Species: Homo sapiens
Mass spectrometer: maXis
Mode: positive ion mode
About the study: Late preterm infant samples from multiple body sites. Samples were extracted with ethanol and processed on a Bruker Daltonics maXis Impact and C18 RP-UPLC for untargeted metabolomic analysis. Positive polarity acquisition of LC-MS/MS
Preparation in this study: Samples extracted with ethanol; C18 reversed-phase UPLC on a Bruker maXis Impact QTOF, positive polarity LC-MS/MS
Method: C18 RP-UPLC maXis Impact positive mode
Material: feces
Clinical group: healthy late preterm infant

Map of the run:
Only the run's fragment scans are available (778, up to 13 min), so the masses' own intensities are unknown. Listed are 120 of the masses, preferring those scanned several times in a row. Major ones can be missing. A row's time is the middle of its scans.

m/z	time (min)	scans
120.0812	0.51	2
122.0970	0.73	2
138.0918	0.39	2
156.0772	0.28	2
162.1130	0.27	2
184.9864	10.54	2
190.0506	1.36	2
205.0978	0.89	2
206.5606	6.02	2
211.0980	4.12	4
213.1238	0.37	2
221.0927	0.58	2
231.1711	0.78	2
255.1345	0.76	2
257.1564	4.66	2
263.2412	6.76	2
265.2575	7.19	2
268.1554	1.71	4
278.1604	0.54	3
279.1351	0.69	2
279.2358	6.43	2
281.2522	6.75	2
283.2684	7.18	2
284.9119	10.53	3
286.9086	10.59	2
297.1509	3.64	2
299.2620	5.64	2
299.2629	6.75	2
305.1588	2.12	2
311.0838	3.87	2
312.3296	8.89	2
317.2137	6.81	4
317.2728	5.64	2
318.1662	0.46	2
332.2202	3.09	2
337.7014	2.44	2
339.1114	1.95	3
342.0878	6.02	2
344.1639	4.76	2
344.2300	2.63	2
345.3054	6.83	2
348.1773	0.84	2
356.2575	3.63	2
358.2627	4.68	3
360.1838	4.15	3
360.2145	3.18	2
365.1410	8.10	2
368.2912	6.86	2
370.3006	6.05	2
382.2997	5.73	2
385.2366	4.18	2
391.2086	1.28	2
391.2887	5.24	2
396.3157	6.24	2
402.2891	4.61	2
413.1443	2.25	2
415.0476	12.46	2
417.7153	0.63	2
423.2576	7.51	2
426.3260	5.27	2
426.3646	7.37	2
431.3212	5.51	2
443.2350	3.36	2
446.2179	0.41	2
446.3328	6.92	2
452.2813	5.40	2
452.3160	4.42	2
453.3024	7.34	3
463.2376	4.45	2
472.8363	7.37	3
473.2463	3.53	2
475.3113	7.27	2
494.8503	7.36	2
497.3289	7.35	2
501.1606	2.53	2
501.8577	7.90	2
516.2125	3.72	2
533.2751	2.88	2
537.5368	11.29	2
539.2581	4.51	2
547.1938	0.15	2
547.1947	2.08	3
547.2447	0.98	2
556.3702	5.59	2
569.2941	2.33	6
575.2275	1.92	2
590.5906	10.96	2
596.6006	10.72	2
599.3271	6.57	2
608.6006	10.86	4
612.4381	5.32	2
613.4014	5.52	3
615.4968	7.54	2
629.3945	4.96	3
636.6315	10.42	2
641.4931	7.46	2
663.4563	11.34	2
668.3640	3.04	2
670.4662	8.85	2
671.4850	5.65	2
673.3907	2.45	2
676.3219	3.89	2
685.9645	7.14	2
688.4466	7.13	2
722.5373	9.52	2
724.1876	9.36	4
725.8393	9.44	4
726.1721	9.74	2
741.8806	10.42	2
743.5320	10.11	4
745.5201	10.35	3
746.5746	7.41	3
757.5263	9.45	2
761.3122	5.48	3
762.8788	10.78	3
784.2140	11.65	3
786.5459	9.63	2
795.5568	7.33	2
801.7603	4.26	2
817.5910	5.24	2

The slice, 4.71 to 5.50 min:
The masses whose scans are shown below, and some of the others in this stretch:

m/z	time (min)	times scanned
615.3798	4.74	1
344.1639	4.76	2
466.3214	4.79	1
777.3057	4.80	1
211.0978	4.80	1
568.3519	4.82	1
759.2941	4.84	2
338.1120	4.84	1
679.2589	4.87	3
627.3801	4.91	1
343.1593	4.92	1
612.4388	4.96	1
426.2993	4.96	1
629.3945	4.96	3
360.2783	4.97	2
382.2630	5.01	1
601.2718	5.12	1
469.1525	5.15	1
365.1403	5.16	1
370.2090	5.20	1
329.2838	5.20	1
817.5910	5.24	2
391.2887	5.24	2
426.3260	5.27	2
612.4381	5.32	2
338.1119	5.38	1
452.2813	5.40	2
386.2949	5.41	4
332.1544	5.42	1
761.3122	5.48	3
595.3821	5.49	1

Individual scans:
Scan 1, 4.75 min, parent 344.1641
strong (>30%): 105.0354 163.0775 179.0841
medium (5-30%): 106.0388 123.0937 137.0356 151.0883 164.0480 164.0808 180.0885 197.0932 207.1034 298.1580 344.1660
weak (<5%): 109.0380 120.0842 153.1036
Losses from the precursor: CH2O2 to 298.1580. By mass alone: 123.0937 C7H11N2+. Formula: undetermined. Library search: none.

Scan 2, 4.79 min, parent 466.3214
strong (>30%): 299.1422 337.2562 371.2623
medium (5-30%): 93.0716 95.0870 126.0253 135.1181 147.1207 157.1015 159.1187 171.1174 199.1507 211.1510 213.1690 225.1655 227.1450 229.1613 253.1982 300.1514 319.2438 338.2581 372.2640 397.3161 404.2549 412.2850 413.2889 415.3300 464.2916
Best ion formula, uncertain: C26H44NO6+. (p = 0.69). Class: Steroids and steroid derivatives.
Fragment ions:
- 412.2850 C26H38NO3+
- 371.2623 C24H35O3+
- 337.2562 C24H33O+
- 319.2438 C24H31+
- 253.1982 C19H25+
- 229.1613 C16H21O+
- 227.1450 C16H19O+
- 225.1655 C17H21+
- 211.1510 C16H19+
- 199.1507 C15H19+
- 171.1174 C13H15+
- 159.1187 C12H15+
- 157.1015 C12H13+
- 135.1181 C10H15+
- 95.0870 C7H11+
- 93.0716 C7H9+

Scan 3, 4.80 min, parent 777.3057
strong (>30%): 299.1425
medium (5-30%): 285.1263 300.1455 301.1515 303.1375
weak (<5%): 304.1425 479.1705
C39H45N4O13+; most likely C39H44N4O13 as [M+H]+. No structure assigned. (p = 0.77).
Fragment ions:
- 285.1263 C16H17N2O3+

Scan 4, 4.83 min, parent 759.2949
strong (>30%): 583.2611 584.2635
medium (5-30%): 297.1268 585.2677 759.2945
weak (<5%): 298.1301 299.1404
C39H43N4O12+; most likely C39H42N4O12 as [M+H]+. No structure assigned. (p = 0.86). Class: Tetrapyrroles and derivatives. This scan alone may not settle the call.
Fragment ions:
- 759.2945 C39H43N4O12+ precursor
- 299.1404 C17H19N2O3+

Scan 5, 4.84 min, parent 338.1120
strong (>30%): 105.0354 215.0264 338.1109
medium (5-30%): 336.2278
Best ion formula, uncertain: C18H18NaO5+. What was isolated is the M+1 isotope of that ion.

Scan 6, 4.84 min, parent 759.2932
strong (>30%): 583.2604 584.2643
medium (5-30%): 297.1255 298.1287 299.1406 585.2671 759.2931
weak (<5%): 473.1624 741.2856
C39H43N4O12+; most likely C39H42N4O12 as [M+H]+. No structure assigned. (p = 0.96).
Fragment ions:
- 759.2931 C39H43N4O12+ precursor
- 583.2604 C33H35N4O6+
- 299.1406 C17H19N2O3+
- 297.1255 C17H17N2O3+

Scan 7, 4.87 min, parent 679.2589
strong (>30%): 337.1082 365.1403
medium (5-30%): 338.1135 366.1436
Tentative formulas, best first: C31H44NaO15+ 0.11. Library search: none.

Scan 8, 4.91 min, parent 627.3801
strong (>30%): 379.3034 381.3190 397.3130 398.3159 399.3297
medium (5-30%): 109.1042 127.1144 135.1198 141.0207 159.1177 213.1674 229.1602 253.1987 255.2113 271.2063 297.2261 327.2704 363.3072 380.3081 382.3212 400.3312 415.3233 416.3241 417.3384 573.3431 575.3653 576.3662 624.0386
Best ion formula, uncertain: C33H55O11+. (p = 0.65).
Fragment ions:
- 573.3431 C33H49O8+
- 417.3384 C27H45O3+
- 415.3233 C27H43O3+
- 399.3297 C27H43O2+
- 397.3130 C27H41O2+
- 381.3190 C27H41O+
- 327.2704 C23H35O+
- 271.2063 C19H27O+
- 255.2113 C19H27+
- 253.1987 C19H25+
- 229.1602 C16H21O+
- 159.1177 C12H15+

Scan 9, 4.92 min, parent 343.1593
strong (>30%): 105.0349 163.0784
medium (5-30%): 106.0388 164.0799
Best ion formula, uncertain: C20H24ClN2O+. This scan alone may not settle the call. (p = 0.66).
Fragment ions:
- 105.0349 C7H5O+

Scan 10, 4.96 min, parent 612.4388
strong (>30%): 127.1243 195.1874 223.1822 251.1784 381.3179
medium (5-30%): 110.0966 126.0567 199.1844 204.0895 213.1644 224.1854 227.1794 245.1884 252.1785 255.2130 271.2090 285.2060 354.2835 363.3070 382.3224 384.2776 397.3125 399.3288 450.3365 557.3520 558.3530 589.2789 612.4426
By mass alone: 127.1243 C7H15N2+, 126.0567 C6H8NO2+. Formula: undetermined. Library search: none.

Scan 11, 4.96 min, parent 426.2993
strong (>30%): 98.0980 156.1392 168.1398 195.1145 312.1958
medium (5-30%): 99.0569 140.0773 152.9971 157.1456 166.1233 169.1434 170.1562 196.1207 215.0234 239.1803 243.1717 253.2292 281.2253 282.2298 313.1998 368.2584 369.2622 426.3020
By mass alone: 170.1562 C10H20NO+, 99.0569 C4H7N2O+, 98.0980 C6H12N+. Tentative formulas, best first: C22H40N3O5+ 0.10. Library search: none.

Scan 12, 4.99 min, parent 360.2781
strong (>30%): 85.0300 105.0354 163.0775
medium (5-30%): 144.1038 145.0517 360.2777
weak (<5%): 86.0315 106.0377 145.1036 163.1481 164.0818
Lipid: CAR 12:0;O (C19H37NO5, [M+H]+).
Fragment ions:
- 360.2777 C19H38NO5+ precursor
- 163.0775 C10H11O2+
- 145.0517 C6H9O4+
- 144.1038 C7H14NO2+
- 105.0354 C7H5O+
- 85.0300 C4H5O2+

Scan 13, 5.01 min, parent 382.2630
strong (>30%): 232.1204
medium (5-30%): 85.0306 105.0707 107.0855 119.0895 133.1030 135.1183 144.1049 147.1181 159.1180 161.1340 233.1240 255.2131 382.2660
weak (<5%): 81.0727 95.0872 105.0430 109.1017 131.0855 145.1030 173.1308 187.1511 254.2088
Appears at about the same time as scan 12, and the two masses fit one molecule, C19H37NO5, as [M+H]+ there and [M+Na]+ here. Going by this scan only: Best ion formula, uncertain: C21H36NO5+. This scan alone may not settle the call. (p = 0.88).
Fragment ions:
- 255.2131 C19H27+
- 232.1204 C10H18NO5+
- 161.1340 C12H17+
- 159.1180 C12H15+
- 147.1181 C11H15+
- 145.1030 C11H13+
- 135.1183 C10H15+
- 133.1030 C10H13+
- 109.1017 C8H13+
- 107.0855 C8H11+
- 105.0707 C8H9+

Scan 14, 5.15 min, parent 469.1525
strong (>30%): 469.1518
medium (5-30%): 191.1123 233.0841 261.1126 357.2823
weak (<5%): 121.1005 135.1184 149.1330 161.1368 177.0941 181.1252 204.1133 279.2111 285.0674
Best ion formula, uncertain: C23H26NaO9+. This scan alone may not settle the call.

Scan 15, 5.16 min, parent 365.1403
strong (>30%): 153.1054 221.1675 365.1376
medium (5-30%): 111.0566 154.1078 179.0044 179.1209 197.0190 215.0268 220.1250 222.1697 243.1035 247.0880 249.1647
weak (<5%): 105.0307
Best ion formula, uncertain: C20H22NaO5+. This scan alone may not settle the call. Much of the strong signal is not assigned to this ion.

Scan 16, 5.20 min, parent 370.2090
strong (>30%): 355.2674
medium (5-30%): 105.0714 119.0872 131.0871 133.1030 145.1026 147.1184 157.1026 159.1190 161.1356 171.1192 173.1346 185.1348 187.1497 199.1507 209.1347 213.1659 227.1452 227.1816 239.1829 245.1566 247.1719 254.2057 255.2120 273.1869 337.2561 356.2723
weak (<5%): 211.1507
Best ion formula, uncertain: C19H32NO4S+. This scan alone may not settle the call. (p = 0.90).
Fragment ions:
- 273.1869 C18H25O2+
- 247.1719 C16H23O2+
- 227.1816 C17H23+
- 227.1452 C16H19O+
- 213.1659 C16H21+
- 211.1507 C16H19+
- 209.1347 C16H17+
- 199.1507 C15H19+
- 187.1497 C14H19+
- 185.1348 C14H17+
- 173.1346 C13H17+
- 171.1192 C13H15+
- 161.1356 C9H21S+
- 159.1190 C12H15+
- 157.1026 C12H13+
- 147.1184 C11H15+
- 145.1026 C11H13+
- 133.1030 C10H13+
- 131.0871 C10H11+
- 119.0872 C9H11+
- 105.0714 C8H9+

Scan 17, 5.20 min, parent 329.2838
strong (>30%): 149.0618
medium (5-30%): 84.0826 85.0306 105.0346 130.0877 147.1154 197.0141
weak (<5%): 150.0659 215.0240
Best ion formula, uncertain: C18H37N2O3+. This scan alone may not settle the call. (p = 0.63).
Fragment ions:
- 149.0618 C9H9O2+
- 130.0877 C6H12NO2+
- 105.0346 C7H5O+
- 84.0826 C5H10N+

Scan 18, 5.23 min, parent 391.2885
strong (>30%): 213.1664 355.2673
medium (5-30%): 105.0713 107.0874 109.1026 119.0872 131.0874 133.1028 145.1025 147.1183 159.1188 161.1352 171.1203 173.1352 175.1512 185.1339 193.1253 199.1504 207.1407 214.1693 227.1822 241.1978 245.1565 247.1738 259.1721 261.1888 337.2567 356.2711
Best ion formula, uncertain: C24H39O4+. This scan alone may not settle the call. (p = 0.85).
Candidates, with the chance of each:
- CC(CCC(=O)O)C1CCC2C3CC(=O)C4CC(O)CCC4(C)C3CCC12C as [M+H]+ 11%
- 3beta,7beta-Dihydroxychol-5-en-24-oic Acid, CC(CCC(=O)O)C1CCC2C3C(O)C=C4CC(O)CCC4(C)C3CCC12C as [M+H]+ 4%
- Muricholic acid, CC(CCC(=O)O)C1CCC2C3C(O)C(O)C4CC(O)CCC4(C)C3CCC12C as [M+H-H2O]+ 3%
- 12alpha-hydroxy-3-oxo-5beta-cholan-24-oate, CC(CCC(=O)O)C1CCC2C3CCC4CC(=O)CCC4(C)C3CC(O)C12C as [M+H]+ 3%
- not listed 79%
Fragment ions:
- 355.2673 C24H35O2+
- 337.2567 C24H33O+
- 259.1721 C17H23O2+
- 245.1565 C16H21O2+
- 241.1978 C18H25+
- 227.1822 C17H23+
- 213.1664 C16H21+
- 207.1407 C13H19O2+
- 199.1504 C15H19+
- 185.1339 C14H17+
- 159.1188 C12H15+
- 147.1183 C11H15+
- 145.1025 C11H13+
- 133.1028 C10H13+
- 131.0874 C10H11+
- 119.0872 C9H11+
- 109.1026 C8H13+
- 107.0874 C8H11+
- 105.0713 C8H9+

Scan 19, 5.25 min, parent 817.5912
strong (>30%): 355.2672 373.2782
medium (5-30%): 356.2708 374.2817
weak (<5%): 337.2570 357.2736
Composition C48H81O10+; not identified further. (p = 1.00).
Fragment ions:
- 373.2782 C24H37O3+
- 355.2672 C24H35O2+

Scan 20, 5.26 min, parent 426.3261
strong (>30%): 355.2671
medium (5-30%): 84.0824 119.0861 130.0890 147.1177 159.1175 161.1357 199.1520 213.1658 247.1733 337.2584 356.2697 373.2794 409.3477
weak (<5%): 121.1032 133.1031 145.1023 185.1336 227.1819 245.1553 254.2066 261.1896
C24H44NO5+; most likely C24H40O5 as [M+NH4]+. No structure assigned. (p = 0.82). Class: Steroids and steroid derivatives. This scan alone may not settle the call.
Candidates for C24H40O5 [M+NH4]+, with the chance of each:
- Muricholic acid, CC(CCC(=O)O)C1CCC2C3C(O)C(O)C4CC(O)CCC4(C)C3CCC12C 23%
- cholic acid, CC(CCC(=O)O)C1CCC2C3C(O)CC4CC(O)CCC4(C)C3CC(O)C12C 8%
- CC(CCC(=O)O)C1CC2C3C(O)CC4CC(O)CCC4(C)C3CC(O)C2(C)C1 3%
- 1beta,3alpha,7alpha-Trihydroxy-5beta-cholan-24-oic Acid, CC(CCC(=O)O)C1CCC2C3C(O)CC4CC(O)CC(O)C4(C)C3CCC12C 3%
- not listed 63%
Fragment ions:
- 355.2671 C24H35O2+
- 227.1819 C17H23+
- 213.1658 C16H21+
- 159.1175 C12H15+
- 147.1177 C11H15+
- 119.0861 C9H11+

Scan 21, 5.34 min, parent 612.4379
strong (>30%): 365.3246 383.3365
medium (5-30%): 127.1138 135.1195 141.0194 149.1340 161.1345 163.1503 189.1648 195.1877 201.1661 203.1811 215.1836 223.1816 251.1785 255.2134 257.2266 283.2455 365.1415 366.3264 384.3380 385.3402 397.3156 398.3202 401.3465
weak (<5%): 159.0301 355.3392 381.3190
By mass alone: 163.1503 C12H19+, 161.1345 C12H17+, 149.1340 C11H17+, 127.1138 C8H15O+. Formula: undetermined. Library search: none.

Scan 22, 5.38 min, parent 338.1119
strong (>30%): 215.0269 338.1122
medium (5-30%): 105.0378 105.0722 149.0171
Best ion formula, uncertain: C18H18NaO5+. What was isolated is the M+1 isotope of that ion.

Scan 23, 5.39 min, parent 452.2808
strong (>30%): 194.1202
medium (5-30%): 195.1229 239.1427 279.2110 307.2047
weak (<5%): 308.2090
Tentative formulas, best first: C21H43NO7P+ 0.35; C20H42N3O6S+ 0.11. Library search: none.

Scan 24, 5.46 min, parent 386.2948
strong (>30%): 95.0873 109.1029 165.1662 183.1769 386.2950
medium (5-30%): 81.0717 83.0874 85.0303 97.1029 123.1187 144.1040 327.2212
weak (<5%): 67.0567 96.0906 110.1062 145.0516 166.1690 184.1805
C21H40NO5+; most likely C21H39NO5 as [M+H]+. No structure assigned. (p = 0.85).
Fragment ions:
- 386.2950 C21H40NO5+ precursor
- 327.2212 C18H31O5+
- 183.1769 C12H23O+
- 145.0516 C6H9O4+
- 144.1040 C7H14NO2+
- 123.1187 C9H15+
- 109.1029 C8H13+
- 97.1029 C7H13+
- 95.0873 C7H11+
- 83.0874 C6H11+

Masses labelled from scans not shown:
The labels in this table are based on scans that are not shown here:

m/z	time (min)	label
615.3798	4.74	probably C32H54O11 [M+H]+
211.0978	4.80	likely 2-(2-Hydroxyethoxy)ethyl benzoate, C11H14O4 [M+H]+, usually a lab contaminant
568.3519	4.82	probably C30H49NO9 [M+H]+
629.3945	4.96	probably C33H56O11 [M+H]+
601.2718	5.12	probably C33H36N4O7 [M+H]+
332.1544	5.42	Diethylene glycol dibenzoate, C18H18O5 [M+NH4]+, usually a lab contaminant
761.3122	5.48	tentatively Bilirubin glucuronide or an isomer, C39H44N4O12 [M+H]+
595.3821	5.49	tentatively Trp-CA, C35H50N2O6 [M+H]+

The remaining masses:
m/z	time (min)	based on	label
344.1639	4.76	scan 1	unlabelled
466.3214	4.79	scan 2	tentatively C26H44NO6+
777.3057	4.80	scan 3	probably C39H44N4O13 [M+H]+
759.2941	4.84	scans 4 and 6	probably C39H42N4O12 [M+H]+
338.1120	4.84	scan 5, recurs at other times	perhaps an isotope peak of C18H18NaO5+ (perhaps background, or a peak's tail)
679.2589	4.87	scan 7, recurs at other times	unlabelled (perhaps background, or a peak's tail)
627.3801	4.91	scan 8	tentatively C33H55O11+
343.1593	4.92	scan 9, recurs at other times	tentatively C20H24ClN2O+ (perhaps background, or a peak's tail)
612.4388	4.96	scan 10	unlabelled
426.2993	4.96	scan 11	unlabelled
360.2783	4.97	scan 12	CAR 12:0;O, C19H37NO5 [M+H]+
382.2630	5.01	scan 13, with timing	tentatively C21H36NO5+, though it may just be [M+Na]+ of the molecule that gives 360.2783 (CAR 12:0;O)
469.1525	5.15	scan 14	tentatively C23H26NaO9+
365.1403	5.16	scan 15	tentatively C20H22NaO5+ (the spectrum may be mixed)
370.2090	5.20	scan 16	tentatively C19H32NO4S+
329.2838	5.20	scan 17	tentatively C18H37N2O3+
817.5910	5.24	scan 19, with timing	probably [2M+H]+ of the molecule that gives 426.3260 (C24H40O5)
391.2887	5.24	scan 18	tentatively C24H39O4+
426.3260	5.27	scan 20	probably C24H40O5 [M+NH4]+
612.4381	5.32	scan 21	unlabelled
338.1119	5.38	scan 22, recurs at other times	perhaps an isotope peak of C18H18NaO5+ (perhaps background, or a peak's tail)
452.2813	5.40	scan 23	unlabelled
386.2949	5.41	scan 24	probably C21H39NO5 [M+H]+

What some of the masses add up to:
- At 5.27 min, 2 masses probably come from one molecule, C24H40O5: 426.3260 [M+NH4]+ and 817.5910 [2M+H]+.